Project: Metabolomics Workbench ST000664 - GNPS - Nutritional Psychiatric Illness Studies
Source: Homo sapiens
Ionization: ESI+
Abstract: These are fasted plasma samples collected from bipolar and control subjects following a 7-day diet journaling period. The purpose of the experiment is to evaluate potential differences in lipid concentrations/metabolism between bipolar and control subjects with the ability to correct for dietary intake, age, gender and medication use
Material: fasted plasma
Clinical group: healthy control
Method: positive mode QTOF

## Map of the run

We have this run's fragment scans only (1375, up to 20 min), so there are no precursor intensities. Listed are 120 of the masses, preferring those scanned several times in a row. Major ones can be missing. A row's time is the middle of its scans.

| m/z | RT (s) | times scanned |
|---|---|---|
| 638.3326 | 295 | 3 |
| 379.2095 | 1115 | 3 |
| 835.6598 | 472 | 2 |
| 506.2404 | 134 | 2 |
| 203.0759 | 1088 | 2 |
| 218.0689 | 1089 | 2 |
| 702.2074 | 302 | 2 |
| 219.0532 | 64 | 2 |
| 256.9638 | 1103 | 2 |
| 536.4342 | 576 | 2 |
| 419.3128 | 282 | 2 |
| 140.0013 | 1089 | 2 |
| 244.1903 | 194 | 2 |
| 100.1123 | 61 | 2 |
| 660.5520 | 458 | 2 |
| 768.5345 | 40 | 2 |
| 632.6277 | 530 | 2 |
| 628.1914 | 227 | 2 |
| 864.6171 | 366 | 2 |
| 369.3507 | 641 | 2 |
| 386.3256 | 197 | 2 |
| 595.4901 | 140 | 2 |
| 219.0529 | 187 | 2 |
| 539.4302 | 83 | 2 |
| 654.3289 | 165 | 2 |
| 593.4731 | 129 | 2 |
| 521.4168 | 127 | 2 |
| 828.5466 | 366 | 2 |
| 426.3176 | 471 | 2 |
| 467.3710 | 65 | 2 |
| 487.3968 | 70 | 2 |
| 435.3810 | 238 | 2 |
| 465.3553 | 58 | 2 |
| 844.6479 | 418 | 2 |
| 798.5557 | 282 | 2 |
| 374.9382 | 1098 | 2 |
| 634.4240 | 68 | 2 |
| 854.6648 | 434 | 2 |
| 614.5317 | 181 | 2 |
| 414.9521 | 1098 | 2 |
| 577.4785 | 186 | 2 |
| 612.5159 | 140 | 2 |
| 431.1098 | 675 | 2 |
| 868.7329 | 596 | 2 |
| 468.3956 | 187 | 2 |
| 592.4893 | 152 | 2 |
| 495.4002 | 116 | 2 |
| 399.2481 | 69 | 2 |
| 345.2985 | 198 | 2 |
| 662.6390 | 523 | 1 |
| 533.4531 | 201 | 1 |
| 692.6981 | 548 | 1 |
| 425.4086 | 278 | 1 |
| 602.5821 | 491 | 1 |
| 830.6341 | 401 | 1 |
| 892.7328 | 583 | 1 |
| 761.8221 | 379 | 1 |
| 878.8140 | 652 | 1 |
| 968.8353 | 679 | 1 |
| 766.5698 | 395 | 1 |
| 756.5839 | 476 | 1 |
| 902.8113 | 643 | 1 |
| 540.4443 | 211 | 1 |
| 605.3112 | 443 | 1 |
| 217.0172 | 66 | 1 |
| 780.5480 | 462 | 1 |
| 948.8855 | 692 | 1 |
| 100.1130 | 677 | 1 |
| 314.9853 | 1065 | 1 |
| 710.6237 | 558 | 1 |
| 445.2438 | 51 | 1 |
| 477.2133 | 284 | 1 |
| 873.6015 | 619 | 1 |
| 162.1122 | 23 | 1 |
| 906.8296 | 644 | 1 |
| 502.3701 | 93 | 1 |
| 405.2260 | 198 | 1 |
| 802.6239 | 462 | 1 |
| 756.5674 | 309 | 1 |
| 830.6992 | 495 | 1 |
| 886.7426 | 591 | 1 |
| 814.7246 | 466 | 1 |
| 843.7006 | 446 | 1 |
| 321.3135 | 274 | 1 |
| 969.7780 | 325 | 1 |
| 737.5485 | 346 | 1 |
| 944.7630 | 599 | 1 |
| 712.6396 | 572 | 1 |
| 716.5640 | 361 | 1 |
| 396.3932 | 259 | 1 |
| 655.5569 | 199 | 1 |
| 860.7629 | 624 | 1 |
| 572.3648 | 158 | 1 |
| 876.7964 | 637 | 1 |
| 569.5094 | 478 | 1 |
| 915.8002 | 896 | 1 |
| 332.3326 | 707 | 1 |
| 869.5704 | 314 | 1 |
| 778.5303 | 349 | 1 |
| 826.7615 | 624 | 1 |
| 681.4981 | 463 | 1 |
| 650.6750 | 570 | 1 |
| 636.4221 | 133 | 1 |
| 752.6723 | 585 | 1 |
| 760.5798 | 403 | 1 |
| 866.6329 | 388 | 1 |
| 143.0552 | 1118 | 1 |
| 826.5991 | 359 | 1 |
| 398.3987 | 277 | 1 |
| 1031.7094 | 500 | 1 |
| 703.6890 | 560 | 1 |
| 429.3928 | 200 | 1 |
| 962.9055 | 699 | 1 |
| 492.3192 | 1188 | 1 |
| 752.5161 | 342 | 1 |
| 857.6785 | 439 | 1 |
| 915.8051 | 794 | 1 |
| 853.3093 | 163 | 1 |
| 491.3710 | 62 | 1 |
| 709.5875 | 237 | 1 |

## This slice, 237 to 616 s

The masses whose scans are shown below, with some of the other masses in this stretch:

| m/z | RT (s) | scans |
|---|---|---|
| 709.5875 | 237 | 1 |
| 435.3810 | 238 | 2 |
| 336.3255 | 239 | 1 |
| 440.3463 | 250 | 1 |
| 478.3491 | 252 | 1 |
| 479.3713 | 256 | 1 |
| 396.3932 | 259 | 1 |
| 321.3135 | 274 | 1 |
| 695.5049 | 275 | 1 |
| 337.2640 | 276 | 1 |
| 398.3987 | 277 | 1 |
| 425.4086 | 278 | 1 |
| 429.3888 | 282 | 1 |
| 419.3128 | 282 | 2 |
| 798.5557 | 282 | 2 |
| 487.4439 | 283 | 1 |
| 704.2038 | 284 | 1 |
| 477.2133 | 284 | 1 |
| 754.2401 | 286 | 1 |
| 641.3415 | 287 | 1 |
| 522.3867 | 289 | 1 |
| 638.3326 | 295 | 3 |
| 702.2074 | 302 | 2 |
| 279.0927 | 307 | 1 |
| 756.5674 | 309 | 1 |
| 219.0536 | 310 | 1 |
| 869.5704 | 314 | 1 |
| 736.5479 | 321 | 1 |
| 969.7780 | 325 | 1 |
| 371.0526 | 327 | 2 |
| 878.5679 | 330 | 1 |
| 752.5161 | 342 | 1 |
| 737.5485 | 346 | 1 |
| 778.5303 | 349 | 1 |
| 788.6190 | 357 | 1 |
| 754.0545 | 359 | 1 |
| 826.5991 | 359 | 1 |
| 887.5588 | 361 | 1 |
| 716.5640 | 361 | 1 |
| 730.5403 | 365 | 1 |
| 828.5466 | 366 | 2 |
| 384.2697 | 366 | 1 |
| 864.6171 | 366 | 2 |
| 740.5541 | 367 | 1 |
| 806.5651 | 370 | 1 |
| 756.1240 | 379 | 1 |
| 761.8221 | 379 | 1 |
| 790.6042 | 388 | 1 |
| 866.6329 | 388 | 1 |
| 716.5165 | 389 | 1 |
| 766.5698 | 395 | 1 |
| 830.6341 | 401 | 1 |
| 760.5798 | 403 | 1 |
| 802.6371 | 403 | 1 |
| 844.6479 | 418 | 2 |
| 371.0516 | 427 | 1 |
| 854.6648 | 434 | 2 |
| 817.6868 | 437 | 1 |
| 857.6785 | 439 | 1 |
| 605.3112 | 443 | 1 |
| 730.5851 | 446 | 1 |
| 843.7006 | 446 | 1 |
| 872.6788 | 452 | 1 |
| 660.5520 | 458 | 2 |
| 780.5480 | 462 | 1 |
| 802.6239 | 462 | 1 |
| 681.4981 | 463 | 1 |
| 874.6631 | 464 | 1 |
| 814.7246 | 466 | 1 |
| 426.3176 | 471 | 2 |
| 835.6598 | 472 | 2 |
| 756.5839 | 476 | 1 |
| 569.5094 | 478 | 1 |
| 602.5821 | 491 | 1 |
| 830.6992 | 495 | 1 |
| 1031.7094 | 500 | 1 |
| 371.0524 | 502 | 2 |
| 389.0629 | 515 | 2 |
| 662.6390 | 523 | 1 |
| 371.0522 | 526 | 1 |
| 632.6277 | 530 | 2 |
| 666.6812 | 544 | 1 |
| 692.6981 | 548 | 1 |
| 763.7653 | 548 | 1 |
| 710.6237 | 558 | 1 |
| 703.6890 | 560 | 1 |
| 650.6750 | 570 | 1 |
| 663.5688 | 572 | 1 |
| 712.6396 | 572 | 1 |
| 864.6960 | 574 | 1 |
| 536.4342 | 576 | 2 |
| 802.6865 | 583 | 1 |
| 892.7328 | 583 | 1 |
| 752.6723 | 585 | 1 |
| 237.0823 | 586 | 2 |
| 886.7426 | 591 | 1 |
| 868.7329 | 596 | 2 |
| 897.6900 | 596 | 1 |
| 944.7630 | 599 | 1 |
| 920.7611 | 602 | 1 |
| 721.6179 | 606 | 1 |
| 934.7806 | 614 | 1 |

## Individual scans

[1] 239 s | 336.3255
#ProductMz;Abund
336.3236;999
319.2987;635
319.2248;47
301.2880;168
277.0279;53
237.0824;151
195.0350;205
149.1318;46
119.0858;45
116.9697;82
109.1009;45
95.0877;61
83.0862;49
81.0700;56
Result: Low-mass fragments fit 119.0858 C9H11+, 109.1009 C8H13+, 83.0862 C6H11+, 81.0700 C6H9+.

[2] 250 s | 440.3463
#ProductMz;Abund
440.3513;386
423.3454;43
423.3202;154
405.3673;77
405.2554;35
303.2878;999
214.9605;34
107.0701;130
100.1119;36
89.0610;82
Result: Ranked ion formulas (unconfirmed): C24H46N3O4+ 0.84. Top candidate: [M+H]+ of C24H45N3O4. Assuming C24H46N3O4+: assigned product ions: 423.3202 C24H43N2O4+, 107.0701 C4H11O3+.

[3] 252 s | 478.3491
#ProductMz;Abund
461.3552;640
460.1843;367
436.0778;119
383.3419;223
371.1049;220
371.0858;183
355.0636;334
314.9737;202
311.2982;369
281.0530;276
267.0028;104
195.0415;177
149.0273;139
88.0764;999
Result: Tentative composition C26H49NNaO5+. This ion alone may not settle the call.

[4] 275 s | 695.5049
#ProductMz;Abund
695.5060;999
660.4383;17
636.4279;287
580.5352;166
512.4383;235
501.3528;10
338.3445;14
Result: Ion formula C37H73N2NaO6P+; adduct and structure open.

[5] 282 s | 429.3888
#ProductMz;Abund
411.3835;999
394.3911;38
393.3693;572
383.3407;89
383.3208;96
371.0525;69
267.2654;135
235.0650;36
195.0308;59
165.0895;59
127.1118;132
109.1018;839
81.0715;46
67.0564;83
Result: Losses from the precursor: H2O to 411.3835, 2 H2O to 393.3693. Low-mass fragments fit 109.1018 C8H13+.

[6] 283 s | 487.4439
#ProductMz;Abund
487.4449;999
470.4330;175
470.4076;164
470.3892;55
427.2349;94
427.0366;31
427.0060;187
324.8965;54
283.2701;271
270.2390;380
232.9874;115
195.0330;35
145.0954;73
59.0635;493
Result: Ion formula C28H59N2O4+; adduct and structure open. This ion alone may not settle the call.

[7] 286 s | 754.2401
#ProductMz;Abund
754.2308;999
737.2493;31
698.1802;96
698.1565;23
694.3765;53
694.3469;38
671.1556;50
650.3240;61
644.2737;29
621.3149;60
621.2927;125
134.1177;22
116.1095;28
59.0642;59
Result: Losses from the precursor: C4H8 to 698.1802. Low-mass fragments fit 134.1177 C6H16NO2+.

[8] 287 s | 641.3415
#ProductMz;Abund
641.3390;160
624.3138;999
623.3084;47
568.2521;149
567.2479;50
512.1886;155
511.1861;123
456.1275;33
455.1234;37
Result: No annotation.

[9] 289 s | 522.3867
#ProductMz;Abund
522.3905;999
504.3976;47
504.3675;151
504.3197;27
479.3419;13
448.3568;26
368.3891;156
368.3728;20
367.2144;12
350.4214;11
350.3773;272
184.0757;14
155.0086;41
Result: Tentatively the lipid LPE O-22:1 (C27H56NO6P, [M+H]+). This scan alone may not settle the call.
Peaks:
  350.3773 C24H48N+ (loss of C3H9O6P)
  368.3891 C24H50NO+ (loss of C3H7O5P)
  448.3568 C24H51NO4P+ (loss of C3H6O2)
  522.3905 C27H57NO6P+ precursor

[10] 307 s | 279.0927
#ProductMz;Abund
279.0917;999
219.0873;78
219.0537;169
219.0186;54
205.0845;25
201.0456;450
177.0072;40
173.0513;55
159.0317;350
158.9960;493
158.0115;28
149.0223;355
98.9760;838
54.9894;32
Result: Ion formula C18H16OP+; adduct and structure open. Some main peaks are unassigned, so the spectrum may be mixed.

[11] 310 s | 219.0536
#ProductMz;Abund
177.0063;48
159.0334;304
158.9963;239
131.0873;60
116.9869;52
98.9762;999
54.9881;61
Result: Reads as metal adduct ion.

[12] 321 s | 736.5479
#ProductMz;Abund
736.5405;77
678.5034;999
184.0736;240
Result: Ranked ion formulas (unconfirmed): C39H79NO9P+ 0.10.

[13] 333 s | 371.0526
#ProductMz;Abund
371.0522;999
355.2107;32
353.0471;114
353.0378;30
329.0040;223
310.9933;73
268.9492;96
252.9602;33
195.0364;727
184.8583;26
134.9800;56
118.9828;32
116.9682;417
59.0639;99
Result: Reads as metal adduct ion.

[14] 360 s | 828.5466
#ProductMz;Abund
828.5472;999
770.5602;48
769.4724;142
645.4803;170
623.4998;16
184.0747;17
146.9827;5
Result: C46H80NNaO8P+; most likely C46H80NO8P as [M+Na]+. No structure assigned.

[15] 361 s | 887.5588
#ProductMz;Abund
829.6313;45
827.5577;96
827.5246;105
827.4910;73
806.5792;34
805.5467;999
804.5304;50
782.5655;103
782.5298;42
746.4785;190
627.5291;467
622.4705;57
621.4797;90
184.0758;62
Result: Tentative composition C47H84O13P+. This scan alone may not settle the call.

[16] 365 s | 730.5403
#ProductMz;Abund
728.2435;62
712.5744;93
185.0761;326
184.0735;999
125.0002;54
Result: Tentative composition C40H77NO8P+. Likely class: Glycerophospholipids.
Peaks:
  125.0002 C2H6O4P+
  184.0735 C5H15NO4P+

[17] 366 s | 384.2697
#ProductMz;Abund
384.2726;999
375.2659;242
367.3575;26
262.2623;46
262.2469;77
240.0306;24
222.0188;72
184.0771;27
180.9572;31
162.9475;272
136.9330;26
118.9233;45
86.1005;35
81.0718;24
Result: Unassigned.

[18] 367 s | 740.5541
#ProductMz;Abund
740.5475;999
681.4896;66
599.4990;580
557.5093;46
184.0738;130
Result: Ranked ion formulas (unconfirmed): C42H79NO7P+ 0.71. Top candidate: [M+H]+ of C42H78NO7P. Assuming C42H79NO7P+: peaks explained: 681.4896 C39H70O7P+, 184.0738 C5H15NO4P+. Losses from the precursor: C3H9N to 681.4896.

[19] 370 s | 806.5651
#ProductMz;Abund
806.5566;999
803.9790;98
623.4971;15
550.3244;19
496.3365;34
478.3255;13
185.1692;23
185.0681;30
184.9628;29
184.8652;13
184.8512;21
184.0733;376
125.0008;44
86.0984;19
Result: Comes out with scan 14, and the two masses fit one molecule, C46H80NO8P, as [M+Na]+ there and [M+H]+ here. PC 38:6, C46H80NO8P, [M+H]+; phosphatidylcholine by its class-specific fragments.
Peaks:
  125.0008 C2H6O4P+
  184.0733 C5H15NO4P+

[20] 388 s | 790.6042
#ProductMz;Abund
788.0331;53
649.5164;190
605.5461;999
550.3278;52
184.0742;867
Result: Tentative composition C45H86NNaO6P+. This ion alone may not settle the call.
Peaks:
  550.3278 C28H50NNaO6P+

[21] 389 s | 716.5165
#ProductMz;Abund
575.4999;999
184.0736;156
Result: Ion formula C39H75NO8P+; adduct and structure open. Likely class: Glycerophospholipids. This scan alone may not settle the call.
Peaks:
  184.0736 C5H15NO4P+

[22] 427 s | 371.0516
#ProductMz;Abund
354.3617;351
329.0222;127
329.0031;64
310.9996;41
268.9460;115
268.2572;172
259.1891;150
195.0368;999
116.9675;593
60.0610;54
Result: Reads as metal adduct ion.

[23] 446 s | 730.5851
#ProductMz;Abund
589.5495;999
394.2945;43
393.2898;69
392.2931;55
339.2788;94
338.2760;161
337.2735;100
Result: Ranked ion formulas (unconfirmed): C45H81NO4P+ 0.10.

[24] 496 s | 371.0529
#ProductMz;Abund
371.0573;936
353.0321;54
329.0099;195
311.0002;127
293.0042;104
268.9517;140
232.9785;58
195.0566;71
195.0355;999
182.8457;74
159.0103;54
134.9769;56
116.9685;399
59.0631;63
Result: Reads as metal adduct ion.

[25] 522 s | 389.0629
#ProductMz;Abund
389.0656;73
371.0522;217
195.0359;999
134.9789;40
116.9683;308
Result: The ion at 195.0359 would be the monomer if this is a proton-bound dimer.

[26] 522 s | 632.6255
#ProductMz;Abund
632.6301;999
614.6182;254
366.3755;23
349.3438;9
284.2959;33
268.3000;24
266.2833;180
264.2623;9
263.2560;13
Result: Ion formula C42H82NO2+; adduct and structure open.

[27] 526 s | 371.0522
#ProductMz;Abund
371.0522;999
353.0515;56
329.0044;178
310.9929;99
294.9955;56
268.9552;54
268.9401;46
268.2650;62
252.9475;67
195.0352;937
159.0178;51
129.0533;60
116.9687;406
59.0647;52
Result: Reads as metal adduct ion.

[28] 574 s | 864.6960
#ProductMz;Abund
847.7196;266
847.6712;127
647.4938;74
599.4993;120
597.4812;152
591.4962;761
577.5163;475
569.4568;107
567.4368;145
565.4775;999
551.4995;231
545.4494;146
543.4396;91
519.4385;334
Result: Ion formula C55H94NO6+; adduct and structure open.

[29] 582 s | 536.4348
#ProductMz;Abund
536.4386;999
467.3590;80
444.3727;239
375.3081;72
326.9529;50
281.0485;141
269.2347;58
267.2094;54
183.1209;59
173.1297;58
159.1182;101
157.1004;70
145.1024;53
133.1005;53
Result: Low-mass fragments fit 145.1024 C11H13+.

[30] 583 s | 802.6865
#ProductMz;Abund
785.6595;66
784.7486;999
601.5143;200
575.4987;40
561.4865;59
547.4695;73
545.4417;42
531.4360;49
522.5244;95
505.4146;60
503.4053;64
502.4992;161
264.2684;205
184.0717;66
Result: Tentative composition C50H92NO6+. This scan alone may not settle the call.

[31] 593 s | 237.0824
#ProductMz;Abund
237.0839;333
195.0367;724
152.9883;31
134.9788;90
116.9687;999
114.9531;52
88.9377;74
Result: Reads as inorganic or metal-containing ion.

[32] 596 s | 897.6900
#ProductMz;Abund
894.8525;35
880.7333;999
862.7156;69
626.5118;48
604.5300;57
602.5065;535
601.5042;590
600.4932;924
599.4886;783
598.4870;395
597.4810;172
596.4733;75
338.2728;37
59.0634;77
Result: Ion formula C57H94NaO6+; adduct and structure open. This ion alone may not settle the call.

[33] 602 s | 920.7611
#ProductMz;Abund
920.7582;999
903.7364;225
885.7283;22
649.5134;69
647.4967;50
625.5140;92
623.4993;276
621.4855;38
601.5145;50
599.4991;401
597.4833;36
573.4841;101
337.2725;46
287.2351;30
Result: Ion formula C59H100NO6+; adduct and structure open. The selected precursor is its M+2 isotope peak.

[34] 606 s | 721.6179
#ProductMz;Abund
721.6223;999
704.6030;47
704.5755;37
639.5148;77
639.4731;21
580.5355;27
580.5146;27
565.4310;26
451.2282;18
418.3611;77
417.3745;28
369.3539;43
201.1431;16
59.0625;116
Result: Tentative composition C47H81N2O3+. This ion alone may not settle the call.

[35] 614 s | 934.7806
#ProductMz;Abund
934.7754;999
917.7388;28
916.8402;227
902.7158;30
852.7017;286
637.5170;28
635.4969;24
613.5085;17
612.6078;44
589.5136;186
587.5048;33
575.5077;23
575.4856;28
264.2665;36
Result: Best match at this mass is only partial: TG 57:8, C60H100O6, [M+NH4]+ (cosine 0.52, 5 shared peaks).

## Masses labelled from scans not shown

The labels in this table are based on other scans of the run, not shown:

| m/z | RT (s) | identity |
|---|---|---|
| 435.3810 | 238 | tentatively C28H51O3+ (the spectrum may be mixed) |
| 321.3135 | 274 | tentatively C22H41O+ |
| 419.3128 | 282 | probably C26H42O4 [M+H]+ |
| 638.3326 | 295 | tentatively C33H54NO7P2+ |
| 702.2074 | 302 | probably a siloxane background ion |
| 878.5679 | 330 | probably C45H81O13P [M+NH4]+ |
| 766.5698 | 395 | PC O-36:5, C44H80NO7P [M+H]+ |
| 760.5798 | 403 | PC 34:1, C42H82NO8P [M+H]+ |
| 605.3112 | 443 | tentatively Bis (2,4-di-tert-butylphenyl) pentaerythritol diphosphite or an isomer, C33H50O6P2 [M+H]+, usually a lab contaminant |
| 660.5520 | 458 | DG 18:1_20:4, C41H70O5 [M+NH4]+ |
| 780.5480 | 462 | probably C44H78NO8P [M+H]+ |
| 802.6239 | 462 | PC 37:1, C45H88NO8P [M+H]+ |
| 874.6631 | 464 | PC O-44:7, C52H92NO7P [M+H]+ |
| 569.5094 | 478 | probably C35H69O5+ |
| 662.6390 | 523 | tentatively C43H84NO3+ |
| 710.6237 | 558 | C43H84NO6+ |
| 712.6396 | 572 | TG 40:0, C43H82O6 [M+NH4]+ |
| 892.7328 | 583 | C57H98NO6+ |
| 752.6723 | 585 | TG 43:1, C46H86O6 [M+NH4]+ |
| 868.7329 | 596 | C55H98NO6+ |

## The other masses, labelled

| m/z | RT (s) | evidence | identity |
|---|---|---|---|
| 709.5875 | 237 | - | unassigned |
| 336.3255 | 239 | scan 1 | unassigned |
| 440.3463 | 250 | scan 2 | unassigned |
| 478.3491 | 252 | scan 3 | tentatively C26H49NNaO5+ |
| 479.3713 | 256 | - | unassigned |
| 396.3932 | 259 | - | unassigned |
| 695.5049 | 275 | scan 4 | probably C37H73N2NaO6P+ |
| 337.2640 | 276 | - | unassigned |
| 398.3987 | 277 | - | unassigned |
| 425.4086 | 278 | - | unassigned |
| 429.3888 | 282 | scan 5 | unassigned |
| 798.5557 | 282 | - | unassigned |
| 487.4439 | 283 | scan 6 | probably C28H59N2O4+ |
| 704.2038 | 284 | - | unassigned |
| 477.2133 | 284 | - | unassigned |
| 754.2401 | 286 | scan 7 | unassigned |
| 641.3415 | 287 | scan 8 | unassigned |
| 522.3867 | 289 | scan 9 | tentatively LPE O-22:1, C27H56NO6P [M+H]+ |
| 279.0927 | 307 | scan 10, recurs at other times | probably C18H16OP+ (the spectrum may be mixed) (perhaps background, or a peak's tail) |
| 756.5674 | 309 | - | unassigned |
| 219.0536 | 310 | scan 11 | probably a metal adduct ion |
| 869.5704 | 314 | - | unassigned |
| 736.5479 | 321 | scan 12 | unassigned |
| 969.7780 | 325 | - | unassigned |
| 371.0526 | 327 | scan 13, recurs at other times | probably a metal adduct ion (perhaps background, or a peak's tail) |
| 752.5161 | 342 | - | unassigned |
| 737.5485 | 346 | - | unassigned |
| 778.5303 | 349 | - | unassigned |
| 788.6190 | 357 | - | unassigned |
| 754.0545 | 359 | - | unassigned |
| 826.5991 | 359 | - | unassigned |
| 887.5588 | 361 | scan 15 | tentatively C47H84O13P+ |
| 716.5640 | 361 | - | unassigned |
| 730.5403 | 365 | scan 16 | tentatively C40H77NO8P+ |
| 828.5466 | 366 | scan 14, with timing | probably [M+Na]+ of the molecule that gives 806.5651 (PC 38:6) |
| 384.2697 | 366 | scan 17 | unassigned |
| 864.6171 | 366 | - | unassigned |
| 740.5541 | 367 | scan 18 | unassigned |
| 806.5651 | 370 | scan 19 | PC 38:6, C46H80NO8P [M+H]+ |
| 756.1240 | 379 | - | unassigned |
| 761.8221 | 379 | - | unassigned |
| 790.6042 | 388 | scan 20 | tentatively C45H86NNaO6P+ |
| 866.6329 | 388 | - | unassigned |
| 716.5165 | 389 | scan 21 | probably C39H75NO8P+ |
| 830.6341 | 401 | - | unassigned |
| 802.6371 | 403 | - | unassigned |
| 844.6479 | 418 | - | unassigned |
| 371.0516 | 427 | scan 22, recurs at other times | probably a metal adduct ion (perhaps background, or a peak's tail) |
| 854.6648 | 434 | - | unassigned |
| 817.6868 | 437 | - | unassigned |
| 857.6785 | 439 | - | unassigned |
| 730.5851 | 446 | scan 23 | unassigned |
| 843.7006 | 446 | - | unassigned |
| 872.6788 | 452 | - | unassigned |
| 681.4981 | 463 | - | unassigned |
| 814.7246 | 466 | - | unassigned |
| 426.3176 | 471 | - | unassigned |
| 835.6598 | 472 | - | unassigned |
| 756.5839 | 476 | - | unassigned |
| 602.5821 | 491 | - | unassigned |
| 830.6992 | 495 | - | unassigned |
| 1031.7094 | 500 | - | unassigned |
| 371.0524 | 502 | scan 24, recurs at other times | probably a metal adduct ion (perhaps background, or a peak's tail) |
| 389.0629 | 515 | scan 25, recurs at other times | unassigned (perhaps background, or a peak's tail) |
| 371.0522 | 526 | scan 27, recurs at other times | probably a metal adduct ion (perhaps background, or a peak's tail) |
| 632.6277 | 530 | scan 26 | probably C42H82NO2+ |
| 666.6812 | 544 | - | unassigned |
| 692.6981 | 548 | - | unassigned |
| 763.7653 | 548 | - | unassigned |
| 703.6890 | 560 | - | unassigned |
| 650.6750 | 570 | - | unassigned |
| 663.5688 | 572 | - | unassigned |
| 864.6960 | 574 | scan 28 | probably C55H94NO6+ |
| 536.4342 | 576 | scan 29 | unassigned |
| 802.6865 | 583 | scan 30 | tentatively C50H92NO6+ |
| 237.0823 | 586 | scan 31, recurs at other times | probably an inorganic or metal-containing ion (perhaps background, or a peak's tail) |
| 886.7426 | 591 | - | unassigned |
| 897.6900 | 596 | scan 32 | probably C57H94NaO6+ |
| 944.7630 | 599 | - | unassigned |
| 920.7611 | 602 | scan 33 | perhaps an isotope peak of C59H100NO6+ |
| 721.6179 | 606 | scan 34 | tentatively C47H81N2O3+ |
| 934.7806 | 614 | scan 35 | unassigned |

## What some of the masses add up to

- At 370 s, 2 masses probably come from one molecule, PC 38:6 (C46H80NO8P): 806.5651 [M+H]+ and 828.5466 [M+Na]+.